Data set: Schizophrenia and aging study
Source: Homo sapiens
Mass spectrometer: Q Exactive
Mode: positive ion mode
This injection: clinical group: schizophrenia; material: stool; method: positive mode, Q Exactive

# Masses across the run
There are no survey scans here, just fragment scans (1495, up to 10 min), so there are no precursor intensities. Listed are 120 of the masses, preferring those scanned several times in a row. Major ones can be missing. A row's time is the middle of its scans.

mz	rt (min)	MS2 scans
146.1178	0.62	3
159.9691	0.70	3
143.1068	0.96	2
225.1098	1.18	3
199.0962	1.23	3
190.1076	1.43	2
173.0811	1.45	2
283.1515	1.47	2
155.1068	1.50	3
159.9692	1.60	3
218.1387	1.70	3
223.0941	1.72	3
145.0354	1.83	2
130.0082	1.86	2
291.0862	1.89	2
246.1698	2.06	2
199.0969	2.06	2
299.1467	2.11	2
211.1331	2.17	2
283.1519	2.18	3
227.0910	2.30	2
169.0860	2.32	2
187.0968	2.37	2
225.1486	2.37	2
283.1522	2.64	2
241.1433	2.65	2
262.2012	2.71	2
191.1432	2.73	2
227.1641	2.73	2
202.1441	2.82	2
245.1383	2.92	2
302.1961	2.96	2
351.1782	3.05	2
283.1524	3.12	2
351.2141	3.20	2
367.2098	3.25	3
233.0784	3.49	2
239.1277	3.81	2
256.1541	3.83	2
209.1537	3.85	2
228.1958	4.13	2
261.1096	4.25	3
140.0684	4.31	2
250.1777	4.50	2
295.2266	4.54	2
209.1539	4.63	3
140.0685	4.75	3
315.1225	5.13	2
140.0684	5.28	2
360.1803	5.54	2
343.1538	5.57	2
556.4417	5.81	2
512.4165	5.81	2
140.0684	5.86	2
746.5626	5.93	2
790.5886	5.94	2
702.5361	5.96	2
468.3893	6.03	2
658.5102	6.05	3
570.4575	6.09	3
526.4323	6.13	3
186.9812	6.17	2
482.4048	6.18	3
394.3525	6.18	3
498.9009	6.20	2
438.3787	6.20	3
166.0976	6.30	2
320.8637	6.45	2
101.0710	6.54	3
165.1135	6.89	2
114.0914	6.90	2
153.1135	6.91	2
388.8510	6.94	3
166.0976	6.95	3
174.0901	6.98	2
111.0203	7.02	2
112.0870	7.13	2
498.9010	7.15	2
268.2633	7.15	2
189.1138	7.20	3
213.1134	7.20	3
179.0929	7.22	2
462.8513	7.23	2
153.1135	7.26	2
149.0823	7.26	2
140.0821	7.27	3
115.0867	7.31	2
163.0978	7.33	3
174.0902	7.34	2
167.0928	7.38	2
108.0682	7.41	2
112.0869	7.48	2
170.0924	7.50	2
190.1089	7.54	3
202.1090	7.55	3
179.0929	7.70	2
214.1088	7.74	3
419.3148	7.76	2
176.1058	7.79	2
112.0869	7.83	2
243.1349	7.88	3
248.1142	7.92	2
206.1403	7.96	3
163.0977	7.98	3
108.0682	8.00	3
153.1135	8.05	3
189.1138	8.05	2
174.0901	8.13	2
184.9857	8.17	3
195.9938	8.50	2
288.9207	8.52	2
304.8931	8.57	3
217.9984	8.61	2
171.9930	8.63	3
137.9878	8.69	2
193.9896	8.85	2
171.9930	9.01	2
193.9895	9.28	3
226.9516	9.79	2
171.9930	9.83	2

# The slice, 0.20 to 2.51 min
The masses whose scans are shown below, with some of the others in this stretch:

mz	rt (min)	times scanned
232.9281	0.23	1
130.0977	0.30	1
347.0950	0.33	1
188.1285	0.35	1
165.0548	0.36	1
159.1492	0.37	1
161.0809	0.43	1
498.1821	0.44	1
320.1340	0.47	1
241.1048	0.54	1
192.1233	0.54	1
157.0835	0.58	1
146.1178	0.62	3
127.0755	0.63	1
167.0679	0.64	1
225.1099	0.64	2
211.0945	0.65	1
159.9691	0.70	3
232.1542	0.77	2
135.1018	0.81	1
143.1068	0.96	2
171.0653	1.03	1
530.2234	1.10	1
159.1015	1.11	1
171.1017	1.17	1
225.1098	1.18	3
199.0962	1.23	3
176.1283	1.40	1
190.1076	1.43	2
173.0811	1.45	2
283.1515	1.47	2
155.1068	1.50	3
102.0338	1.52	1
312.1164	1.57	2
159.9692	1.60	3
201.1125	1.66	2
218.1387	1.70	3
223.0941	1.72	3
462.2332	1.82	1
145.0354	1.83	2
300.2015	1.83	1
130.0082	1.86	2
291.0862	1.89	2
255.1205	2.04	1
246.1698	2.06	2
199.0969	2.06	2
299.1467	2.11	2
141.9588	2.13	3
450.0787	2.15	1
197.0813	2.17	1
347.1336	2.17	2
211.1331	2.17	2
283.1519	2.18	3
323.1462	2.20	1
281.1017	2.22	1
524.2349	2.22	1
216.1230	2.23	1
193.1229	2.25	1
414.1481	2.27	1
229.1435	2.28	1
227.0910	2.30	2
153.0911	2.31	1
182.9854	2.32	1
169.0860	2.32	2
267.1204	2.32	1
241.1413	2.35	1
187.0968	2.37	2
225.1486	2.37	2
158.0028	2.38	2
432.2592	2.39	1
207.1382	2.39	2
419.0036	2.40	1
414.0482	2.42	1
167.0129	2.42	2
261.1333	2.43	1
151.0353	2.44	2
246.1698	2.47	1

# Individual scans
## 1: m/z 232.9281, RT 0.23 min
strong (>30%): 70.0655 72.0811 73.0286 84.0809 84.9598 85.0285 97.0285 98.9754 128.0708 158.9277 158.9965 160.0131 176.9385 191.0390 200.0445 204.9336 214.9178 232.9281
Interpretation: Neutral losses: H2O to 214.9178, CO to 204.9336, C2H2O3 to 158.9277.

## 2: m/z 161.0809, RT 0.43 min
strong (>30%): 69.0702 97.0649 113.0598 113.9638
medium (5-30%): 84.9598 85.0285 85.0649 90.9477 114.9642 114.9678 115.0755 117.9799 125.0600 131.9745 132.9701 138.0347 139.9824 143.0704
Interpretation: Likely formula C7H12O4 ([M+H]+, ion C7H13O4+).

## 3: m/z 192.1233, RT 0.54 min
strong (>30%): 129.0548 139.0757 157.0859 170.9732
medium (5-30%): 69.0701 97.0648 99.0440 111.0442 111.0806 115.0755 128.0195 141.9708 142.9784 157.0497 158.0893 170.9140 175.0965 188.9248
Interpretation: Likely formula C8H14O4 ([M+NH4]+, ion C8H18NO4+).

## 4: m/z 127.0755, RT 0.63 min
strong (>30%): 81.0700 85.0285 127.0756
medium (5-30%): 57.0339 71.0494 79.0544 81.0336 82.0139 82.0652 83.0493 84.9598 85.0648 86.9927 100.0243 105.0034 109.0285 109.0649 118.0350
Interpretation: Ion formula C7H11O2+; adduct and structure open.

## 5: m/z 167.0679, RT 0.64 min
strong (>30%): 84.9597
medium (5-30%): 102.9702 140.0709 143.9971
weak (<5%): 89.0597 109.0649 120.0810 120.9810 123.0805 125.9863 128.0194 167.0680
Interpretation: Ion formula probably C7H12NaO3+. Some main peaks are unassigned, so the spectrum may be mixed.

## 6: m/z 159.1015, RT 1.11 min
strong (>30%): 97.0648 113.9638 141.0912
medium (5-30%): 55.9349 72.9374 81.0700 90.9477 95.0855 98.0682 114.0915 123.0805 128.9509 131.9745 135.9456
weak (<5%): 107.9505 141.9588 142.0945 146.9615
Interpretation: Likely formula C8H14O3 ([M+H]+, ion C8H15O3+).

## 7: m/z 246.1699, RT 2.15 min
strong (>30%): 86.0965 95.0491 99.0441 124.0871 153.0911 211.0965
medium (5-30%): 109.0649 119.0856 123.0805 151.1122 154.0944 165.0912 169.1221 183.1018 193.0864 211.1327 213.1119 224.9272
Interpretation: Neutral losses: H2O + NH3 to 211.1327. Ion formula C12H24NO4+; adduct and structure open.

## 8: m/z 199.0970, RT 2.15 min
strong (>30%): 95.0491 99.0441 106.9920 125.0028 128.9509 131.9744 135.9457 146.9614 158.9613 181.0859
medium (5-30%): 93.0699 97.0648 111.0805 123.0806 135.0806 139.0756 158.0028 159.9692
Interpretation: Neutral losses: H2O to 181.0859, C2H4O2 to 139.0756, CH2O2 + H2O to 135.0806. Ion formula C10H15O4+; adduct and structure open. A better scan would help confirm this. Some main peaks are unassigned, so the spectrum may be mixed.

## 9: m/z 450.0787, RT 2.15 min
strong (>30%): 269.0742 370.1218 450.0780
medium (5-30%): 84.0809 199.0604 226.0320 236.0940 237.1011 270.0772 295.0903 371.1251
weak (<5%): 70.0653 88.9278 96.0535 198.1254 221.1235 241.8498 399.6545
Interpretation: Likely formula C19H19N3O6S2 ([M+H]+, ion C19H20N3O6S2+). Class: Benzothiazepines.

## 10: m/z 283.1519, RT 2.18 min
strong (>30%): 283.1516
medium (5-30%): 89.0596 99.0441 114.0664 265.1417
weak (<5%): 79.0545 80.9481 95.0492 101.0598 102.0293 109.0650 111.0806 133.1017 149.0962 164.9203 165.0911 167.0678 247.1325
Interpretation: Neutral losses: H2O to 265.1417. Fragments with one fitting formula: 114.0664 C4H8N3O+, 111.0806 C7H11O+, 101.0598 C5H9O2+, 99.0441 C5H7O2+, 89.0596 C4H9O2+. Ranked ion formulas (unconfirmed): C11H19N6O3+ 0.44.

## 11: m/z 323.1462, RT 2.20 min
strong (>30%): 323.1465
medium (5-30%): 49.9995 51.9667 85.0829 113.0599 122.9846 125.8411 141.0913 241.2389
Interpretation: Ion formula probably C15H24NaO6+. A better scan would help confirm this.

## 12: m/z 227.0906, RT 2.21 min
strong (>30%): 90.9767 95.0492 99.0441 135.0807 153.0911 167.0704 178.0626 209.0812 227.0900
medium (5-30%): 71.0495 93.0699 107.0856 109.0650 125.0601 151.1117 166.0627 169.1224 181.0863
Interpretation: Neutral losses: H2O to 209.0812, C2H4O2 to 167.0704, C2H2O3 to 153.0911, C5H8O4 to 95.0492. Ion formula probably C11H15O5+.

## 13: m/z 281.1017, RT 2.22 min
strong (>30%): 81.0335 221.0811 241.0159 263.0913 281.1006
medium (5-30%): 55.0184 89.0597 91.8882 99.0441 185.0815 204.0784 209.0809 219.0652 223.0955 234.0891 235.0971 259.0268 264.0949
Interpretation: Ion formula C14H17O6+; adduct and structure open.

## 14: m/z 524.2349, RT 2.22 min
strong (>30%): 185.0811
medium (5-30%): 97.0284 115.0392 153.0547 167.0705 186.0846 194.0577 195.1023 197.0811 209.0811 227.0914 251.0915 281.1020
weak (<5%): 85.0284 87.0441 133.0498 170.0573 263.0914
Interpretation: Level 3: related to the [M+NH4]+ ion of Kelampayoside A, COc1cc(OC2OC(COC3OCC(O)(CO)C3O)C(O)C(O)C2O)cc(OC)c1OC, with +C2H4 (+28.0313 Da). (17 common, 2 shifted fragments) Formula C22H34O13, [M+NH4]+. The scaffold is a hypothesis.

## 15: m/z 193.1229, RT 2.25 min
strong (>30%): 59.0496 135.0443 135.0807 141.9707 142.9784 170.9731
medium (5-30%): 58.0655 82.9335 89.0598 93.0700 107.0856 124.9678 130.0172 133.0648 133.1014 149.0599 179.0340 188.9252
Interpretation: Neutral losses: C2H4O2 to 133.1014. Ion formula probably C12H17O2+.

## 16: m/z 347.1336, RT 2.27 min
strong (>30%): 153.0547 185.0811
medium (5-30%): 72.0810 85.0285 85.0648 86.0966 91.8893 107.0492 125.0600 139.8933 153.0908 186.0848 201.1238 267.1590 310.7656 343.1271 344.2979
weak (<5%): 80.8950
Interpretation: Ion formula C15H23O9+; adduct and structure open.

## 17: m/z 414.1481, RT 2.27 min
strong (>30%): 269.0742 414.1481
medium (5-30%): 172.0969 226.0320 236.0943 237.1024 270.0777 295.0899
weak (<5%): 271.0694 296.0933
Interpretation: Likely formula C21H23N3O4S ([M+H]+, ion C21H24N3O4S+). Class: Benzothiazepines.
Candidates for C21H23N3O4S [M+H]+, with the chance of each:
O=C(O)COCCN1CCN(C2=Nc3ccc(O)cc3Sc3ccccc32)CC1 (in silico), p=0.17
something else, p=0.83

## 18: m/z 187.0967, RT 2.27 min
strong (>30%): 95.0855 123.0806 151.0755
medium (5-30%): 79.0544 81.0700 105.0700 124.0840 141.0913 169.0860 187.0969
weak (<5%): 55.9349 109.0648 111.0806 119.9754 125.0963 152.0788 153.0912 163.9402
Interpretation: Level 3: related to the [M+H]+ ion of Azelaic acid, O=C(O)CCCCCCCC(=O)O, with -H2 (-2.0157 Da). (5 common, 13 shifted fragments) Likely C9H14O4, observed as [M+H]+. The link is tentative.

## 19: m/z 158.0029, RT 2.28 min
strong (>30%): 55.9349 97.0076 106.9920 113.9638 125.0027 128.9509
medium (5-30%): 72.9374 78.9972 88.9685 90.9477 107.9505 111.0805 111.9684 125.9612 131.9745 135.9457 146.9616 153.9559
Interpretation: Reads as iron adduct ion (FeC5H10O2+). A better scan would help confirm this.

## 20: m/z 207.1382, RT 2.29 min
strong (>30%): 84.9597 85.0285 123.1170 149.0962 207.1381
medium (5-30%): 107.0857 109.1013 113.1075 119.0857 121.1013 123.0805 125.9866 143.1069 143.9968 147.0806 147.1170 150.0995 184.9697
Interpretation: Neutral losses: C2H4O2 to 147.1170. Likely formula C13H18O2 ([M+H]+, ion C13H19O2+).

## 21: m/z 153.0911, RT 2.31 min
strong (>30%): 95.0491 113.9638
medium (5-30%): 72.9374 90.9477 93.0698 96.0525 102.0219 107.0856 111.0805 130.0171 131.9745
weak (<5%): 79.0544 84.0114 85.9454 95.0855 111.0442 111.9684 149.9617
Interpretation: Likely formula C9H12O2 ([M+H]+, ion C9H13O2+).

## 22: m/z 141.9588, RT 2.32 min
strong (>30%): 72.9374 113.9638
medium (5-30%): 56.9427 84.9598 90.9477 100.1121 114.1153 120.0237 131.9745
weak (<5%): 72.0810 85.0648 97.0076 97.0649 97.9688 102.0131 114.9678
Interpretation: Likely inorganic or metal-containing ion.

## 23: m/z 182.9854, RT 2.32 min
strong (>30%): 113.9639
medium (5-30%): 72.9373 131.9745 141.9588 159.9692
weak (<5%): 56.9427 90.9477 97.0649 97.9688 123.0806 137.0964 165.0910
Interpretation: Likely inorganic or metal-containing ion.

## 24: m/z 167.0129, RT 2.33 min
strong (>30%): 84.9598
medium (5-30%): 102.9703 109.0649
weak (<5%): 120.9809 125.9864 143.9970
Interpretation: Likely inorganic or metal-containing ion.

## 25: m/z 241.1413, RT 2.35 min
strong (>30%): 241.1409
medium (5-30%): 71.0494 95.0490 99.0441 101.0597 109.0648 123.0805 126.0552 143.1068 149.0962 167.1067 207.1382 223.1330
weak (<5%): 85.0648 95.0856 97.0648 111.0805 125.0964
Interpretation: Fragments with one fitting formula: 143.1068 C8H15O2+, 101.0597 C5H9O2+, 85.0648 C5H9O+, 71.0494 C4H7O+.

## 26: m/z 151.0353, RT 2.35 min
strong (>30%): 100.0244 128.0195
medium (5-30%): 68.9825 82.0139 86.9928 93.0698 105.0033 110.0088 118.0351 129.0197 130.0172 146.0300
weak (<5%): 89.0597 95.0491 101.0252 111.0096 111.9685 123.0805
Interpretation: Reads as magnesium adduct ion (MgC5H7N2O2+).

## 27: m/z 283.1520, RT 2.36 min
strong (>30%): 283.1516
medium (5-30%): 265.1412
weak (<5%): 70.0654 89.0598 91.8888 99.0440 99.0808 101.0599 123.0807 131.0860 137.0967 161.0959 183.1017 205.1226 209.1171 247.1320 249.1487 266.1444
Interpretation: Neutral losses: H2O to 265.1412. Likely formula C13H24O5 ([M+Na]+, ion C13H24NaO5+).

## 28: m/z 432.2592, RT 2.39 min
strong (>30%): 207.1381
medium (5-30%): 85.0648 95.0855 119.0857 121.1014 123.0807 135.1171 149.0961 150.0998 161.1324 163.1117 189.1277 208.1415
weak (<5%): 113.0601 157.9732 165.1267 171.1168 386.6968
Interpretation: Likely formula C21H34O8 ([M+NH4]+, ion C21H38NO8+).

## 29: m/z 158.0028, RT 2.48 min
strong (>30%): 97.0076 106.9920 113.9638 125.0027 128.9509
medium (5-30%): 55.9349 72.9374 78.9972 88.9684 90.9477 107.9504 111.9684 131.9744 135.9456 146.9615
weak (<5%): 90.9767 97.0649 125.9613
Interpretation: Reads as iron adduct ion (FeC5H10O2+). A better scan would help confirm this.

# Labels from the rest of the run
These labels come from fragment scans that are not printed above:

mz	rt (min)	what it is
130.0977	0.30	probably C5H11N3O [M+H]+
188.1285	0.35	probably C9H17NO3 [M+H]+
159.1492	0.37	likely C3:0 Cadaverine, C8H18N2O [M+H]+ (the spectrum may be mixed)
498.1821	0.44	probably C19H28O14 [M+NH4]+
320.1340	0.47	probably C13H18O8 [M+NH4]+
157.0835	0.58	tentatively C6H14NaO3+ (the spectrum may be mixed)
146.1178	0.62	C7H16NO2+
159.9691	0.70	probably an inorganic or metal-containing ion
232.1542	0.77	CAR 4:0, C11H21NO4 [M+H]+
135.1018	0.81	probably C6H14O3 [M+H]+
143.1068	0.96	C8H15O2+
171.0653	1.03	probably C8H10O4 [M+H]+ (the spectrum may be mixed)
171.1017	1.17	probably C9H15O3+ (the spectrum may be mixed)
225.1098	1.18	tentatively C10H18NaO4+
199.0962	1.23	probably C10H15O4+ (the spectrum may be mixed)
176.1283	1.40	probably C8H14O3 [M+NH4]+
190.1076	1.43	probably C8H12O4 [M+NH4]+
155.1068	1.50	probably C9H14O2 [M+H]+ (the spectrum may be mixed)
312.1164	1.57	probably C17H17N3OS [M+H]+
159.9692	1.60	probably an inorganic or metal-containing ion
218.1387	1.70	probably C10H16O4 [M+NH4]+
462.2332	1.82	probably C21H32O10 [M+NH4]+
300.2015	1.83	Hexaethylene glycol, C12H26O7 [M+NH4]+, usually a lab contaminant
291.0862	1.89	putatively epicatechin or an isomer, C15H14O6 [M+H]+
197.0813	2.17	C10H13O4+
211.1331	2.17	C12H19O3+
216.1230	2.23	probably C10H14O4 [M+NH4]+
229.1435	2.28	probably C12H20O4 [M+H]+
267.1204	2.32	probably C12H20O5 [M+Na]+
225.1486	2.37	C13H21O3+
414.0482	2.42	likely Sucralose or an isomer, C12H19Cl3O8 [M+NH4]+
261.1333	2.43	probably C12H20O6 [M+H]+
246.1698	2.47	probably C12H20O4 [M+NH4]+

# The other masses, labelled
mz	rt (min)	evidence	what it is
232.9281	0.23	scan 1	unlabelled
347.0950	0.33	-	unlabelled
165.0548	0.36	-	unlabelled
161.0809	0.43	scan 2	probably C7H12O4 [M+H]+
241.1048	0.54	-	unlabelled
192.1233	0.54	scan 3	probably C8H14O4 [M+NH4]+
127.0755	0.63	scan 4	C7H11O2+
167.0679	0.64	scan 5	tentatively C7H12NaO3+ (the spectrum may be mixed)
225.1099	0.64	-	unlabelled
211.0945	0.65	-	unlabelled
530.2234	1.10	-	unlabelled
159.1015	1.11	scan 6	probably C8H14O3 [M+H]+
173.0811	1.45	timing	probably [M+H]+ of the molecule that gives 190.1076 (C8H12O4)
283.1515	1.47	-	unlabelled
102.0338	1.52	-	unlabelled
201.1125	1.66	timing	probably [M+H]+ of the molecule that gives 218.1387 (C10H16O4)
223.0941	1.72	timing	probably [M+Na]+ of the molecule that gives 218.1387 (C10H16O4)
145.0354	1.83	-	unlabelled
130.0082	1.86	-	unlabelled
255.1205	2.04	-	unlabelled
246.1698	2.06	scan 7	C12H24NO4+
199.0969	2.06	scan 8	probably C10H15O4+ (the spectrum may be mixed)
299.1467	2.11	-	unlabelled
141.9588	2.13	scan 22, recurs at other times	probably an inorganic or metal-containing ion (perhaps background, or a peak's tail)
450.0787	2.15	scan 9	probably C19H19N3O6S2 [M+H]+
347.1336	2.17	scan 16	C15H23O9+
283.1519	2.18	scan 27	probably C13H24O5 [M+Na]+
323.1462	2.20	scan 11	tentatively C15H24NaO6+
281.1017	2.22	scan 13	C14H17O6+
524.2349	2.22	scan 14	probably C22H34O13 [M+NH4]+
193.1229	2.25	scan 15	tentatively C12H17O2+
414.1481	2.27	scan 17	probably C21H23N3O4S [M+H]+
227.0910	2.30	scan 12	tentatively C11H15O5+
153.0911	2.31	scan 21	probably C9H12O2 [M+H]+
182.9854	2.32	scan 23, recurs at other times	probably an inorganic or metal-containing ion (perhaps background, or a peak's tail)
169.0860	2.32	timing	probably [M+H-H2O]+ of the molecule that gives 187.0968 (C9H14O4)
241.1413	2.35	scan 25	unlabelled
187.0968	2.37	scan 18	probably C9H14O4 [M+H]+
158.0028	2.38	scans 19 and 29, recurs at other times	probably an iron adduct ion (perhaps background, or a peak's tail)
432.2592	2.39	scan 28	probably C21H34O8 [M+NH4]+
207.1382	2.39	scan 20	probably C13H18O2 [M+H]+
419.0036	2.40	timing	probably [M+Na]+ of the molecule that gives 414.0482 (likely Sucralose or an isomer)
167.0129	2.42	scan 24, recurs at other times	probably an inorganic or metal-containing ion (perhaps background, or a peak's tail)
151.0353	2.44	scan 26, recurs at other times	probably a magnesium adduct ion (perhaps background, or a peak's tail)

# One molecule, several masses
- At 1.43 min, 2 masses probably come from one molecule, C8H12O4: 190.1076 [M+NH4]+ and 173.0811 [M+H]+.
- At 1.70 min, 3 masses probably come from one molecule, C10H16O4: 218.1387 [M+NH4]+, 201.1125 [M+H]+ and 223.0941 [M+Na]+.
- At 2.37 min, 2 masses probably come from one molecule, C9H14O4: 187.0968 [M+H]+ and 169.0860 [M+H-H2O]+.
- At 2.42 min, 2 masses probably come from one molecule, likely Sucralose or an isomer (C12H19Cl3O8): 414.0482 [M+NH4]+ and 419.0036 [M+Na]+.